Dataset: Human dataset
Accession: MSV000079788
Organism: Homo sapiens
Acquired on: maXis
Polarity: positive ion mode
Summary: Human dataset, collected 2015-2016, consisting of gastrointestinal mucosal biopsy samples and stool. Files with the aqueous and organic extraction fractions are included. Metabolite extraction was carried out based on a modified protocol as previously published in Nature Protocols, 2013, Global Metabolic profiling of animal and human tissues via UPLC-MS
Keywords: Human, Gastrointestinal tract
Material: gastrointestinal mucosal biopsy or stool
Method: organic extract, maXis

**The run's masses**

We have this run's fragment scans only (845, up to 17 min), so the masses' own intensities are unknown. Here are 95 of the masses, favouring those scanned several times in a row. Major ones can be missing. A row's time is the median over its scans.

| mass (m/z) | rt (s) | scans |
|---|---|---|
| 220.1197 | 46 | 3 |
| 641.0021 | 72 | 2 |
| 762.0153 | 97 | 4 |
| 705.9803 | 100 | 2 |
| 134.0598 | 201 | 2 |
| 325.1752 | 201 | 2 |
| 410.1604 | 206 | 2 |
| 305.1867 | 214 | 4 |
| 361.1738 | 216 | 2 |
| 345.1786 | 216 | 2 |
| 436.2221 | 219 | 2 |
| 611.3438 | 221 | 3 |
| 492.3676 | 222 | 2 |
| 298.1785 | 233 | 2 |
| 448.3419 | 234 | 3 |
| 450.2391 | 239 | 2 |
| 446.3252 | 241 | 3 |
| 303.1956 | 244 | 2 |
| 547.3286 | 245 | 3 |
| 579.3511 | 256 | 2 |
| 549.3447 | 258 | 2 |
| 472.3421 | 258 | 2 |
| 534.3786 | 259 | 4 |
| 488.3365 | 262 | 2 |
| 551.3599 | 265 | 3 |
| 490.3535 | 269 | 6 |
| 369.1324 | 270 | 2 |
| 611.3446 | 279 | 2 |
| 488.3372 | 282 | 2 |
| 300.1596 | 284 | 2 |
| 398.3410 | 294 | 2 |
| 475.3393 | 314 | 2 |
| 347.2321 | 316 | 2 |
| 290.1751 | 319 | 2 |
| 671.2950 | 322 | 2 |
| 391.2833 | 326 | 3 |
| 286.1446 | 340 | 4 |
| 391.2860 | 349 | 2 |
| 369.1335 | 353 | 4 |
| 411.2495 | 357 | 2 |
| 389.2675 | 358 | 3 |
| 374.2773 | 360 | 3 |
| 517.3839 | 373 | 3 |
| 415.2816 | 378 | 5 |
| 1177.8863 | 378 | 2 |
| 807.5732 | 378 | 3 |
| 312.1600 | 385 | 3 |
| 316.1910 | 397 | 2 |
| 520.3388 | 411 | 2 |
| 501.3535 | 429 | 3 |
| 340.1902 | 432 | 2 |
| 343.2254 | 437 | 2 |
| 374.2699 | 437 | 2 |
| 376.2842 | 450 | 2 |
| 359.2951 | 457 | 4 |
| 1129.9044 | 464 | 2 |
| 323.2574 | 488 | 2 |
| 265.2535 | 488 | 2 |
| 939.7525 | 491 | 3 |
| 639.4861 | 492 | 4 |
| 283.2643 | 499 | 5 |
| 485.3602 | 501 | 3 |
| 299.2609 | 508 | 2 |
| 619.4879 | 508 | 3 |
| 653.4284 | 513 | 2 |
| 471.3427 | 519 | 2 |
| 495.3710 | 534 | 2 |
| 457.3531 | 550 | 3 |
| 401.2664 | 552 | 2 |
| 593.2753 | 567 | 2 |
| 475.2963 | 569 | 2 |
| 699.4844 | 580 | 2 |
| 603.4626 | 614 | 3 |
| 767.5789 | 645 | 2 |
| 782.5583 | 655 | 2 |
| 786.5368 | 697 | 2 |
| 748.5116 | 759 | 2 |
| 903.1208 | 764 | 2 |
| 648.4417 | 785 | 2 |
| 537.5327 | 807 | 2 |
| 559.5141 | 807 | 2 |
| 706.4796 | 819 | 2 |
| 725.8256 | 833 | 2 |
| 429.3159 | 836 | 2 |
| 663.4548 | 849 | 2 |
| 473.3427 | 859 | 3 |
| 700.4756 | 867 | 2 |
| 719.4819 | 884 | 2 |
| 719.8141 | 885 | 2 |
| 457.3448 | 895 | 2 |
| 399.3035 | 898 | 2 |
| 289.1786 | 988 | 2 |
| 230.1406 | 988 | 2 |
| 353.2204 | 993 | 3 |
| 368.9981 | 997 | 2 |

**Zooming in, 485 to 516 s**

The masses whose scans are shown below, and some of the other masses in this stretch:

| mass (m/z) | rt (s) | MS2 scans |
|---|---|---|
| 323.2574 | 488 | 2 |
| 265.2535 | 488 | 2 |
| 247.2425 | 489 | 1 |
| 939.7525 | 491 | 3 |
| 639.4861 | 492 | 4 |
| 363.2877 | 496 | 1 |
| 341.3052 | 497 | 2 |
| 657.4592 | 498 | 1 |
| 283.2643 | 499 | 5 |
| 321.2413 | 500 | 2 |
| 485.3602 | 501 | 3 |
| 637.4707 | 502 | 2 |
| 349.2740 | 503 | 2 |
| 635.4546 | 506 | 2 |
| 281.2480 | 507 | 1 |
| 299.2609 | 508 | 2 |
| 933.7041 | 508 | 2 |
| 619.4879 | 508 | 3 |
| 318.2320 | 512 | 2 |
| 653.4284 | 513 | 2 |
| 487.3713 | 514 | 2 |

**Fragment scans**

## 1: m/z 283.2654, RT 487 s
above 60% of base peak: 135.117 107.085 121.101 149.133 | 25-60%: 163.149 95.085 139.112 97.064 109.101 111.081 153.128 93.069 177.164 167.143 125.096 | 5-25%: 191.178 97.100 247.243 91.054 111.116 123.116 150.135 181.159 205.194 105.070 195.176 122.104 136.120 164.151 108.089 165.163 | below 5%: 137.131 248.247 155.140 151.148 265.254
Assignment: Level 3: C18H34O2 | [M+H]+ | FA 18:1 or isomer. The chain is known only by its carbons and double bonds. (fatty acid)

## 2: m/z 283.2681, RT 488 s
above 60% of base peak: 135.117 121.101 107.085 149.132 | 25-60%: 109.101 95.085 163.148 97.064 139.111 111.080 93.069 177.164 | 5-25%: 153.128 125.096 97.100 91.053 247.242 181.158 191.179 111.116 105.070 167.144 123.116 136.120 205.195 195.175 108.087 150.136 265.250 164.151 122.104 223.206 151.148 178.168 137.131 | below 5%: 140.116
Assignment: Unassigned.

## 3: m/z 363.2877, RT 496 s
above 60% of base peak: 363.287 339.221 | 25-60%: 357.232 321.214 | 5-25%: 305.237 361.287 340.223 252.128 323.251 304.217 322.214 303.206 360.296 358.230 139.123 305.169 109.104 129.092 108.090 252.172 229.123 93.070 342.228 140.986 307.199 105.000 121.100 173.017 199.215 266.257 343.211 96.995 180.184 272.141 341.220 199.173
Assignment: Fragments with one fitting formula: 139.123 C8H15N2+, 93.070 C7H9+.

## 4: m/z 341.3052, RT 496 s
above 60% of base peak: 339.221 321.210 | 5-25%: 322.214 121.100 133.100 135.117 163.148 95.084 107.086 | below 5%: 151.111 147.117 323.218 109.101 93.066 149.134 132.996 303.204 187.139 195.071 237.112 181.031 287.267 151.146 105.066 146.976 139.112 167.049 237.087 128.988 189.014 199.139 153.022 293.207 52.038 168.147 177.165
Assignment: Fragments with one fitting formula: 135.117 C10H15+, 107.086 C8H11+.

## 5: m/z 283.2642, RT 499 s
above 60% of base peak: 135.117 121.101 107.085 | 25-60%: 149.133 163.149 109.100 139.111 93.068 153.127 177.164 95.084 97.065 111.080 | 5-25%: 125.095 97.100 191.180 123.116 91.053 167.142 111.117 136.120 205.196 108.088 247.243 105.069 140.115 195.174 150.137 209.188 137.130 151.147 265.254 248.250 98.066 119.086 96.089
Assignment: Ion formula probably C18H35O2+. Another ion of the same compound would help confirm this. Confidence 0.83.

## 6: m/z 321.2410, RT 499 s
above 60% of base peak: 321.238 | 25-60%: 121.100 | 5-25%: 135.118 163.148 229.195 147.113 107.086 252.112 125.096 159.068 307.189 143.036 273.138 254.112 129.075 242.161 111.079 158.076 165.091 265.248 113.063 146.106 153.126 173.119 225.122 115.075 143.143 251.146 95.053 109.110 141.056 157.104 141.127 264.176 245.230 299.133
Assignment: Fragments with one fitting formula: 107.086 C8H11+.

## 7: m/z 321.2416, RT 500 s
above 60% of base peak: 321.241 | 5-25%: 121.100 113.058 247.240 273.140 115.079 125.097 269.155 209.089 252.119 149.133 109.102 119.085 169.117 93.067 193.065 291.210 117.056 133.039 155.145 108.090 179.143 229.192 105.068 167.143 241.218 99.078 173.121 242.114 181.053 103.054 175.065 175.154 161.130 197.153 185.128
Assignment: The ion is C20H33O3+.

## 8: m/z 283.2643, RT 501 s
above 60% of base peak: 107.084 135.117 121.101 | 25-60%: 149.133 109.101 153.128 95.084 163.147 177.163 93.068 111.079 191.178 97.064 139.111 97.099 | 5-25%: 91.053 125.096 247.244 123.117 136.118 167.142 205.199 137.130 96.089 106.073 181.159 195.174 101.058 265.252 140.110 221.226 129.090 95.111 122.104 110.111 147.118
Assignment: Ion formula probably C18H35O2+. Another ion of the same compound would help confirm this. Confidence 0.85.

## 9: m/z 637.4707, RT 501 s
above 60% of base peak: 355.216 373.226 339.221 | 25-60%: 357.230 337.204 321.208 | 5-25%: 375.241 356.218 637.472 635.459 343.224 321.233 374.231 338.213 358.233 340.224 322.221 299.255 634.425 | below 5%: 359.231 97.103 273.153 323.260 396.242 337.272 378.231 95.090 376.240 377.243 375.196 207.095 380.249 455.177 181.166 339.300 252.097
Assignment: Tentative formulas, best first: C34H71O6P2+, score 0.09.

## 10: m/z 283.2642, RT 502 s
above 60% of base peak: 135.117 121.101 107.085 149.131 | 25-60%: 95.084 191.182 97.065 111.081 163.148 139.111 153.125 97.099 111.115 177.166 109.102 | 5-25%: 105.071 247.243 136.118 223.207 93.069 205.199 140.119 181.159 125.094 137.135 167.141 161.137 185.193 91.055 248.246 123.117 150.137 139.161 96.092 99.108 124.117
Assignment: Ion formula probably C18H35O2+. Another ion of the same compound would help confirm this. Confidence 0.83.

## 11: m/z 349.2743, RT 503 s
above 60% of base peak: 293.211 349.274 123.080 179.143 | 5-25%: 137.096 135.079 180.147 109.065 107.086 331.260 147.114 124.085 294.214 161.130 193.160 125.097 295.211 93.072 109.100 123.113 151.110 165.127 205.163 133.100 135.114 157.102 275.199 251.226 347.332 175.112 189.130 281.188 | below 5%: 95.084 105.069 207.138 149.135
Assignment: The ion is C22H37O3+. Confidence 1.00.

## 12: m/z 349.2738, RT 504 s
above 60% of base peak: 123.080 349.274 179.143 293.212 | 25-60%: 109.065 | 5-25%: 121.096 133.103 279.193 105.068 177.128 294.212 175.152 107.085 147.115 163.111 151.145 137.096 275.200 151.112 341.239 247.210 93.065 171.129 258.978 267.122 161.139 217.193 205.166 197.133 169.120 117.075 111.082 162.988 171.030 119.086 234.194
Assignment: Ion formula probably C22H37O3+. Confidence 0.68.

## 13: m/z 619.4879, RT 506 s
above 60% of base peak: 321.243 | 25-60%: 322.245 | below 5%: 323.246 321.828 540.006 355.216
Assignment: Ion formula probably C36H68NaO6+. Confidence 0.82.

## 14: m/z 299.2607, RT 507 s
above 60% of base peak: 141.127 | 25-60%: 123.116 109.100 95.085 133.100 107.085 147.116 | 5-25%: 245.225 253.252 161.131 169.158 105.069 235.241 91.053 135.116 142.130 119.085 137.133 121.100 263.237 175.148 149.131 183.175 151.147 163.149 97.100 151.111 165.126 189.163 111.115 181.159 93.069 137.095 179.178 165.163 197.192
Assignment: Fragments with one fitting formula: 137.133 C10H17+, 97.100 C7H13+.

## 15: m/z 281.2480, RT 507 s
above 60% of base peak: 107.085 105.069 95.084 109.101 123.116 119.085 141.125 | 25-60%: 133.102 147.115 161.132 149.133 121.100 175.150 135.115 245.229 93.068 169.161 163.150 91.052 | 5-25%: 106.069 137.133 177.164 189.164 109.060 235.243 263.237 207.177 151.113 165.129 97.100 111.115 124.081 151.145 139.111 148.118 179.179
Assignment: Ion formula probably C18H33O2+. Confidence 0.76.

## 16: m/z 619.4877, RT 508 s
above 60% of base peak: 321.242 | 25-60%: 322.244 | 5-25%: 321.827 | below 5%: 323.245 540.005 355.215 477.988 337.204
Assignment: Ion formula probably C36H68NaO6+. Confidence 0.82.

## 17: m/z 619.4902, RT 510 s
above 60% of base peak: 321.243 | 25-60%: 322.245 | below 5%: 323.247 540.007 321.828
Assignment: Ion formula probably C36H68NaO6+. Confidence 0.82.

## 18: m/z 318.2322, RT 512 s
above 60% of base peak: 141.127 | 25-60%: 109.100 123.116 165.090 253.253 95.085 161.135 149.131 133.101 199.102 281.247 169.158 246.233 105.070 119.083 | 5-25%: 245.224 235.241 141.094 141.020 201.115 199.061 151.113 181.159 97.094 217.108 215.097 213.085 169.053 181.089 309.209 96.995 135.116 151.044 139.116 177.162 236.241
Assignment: Not annotated.

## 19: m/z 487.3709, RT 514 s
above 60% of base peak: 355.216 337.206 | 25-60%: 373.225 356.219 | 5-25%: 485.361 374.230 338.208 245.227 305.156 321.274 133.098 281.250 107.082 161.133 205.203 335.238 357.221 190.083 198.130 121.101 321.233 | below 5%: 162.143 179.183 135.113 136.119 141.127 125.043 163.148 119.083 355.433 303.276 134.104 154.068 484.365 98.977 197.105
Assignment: Fragments with one fitting formula: 161.133 C12H17+, 121.101 C9H13+.

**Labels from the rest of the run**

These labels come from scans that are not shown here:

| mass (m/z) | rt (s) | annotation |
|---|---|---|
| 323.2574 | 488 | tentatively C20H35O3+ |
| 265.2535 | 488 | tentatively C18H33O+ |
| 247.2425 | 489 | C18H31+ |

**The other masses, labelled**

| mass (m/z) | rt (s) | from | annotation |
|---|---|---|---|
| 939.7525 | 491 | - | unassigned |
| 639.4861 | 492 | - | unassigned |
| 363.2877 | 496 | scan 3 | unassigned |
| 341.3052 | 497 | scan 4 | unassigned |
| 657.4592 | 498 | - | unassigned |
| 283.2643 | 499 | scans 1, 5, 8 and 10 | tentatively FA 18:1 or an isomer, C18H34O2 [M+H]+ |
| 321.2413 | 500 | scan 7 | probably C20H33O3+ |
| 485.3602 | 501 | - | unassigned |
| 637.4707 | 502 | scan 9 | unassigned |
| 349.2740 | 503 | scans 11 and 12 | C22H37O3+ |
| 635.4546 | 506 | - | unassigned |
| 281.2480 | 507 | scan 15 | tentatively C18H33O2+ |
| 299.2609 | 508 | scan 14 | unassigned |
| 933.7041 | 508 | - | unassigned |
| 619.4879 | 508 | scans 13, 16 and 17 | tentatively C36H68NaO6+ |
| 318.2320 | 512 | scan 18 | unassigned |
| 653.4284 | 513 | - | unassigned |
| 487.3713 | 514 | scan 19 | unassigned |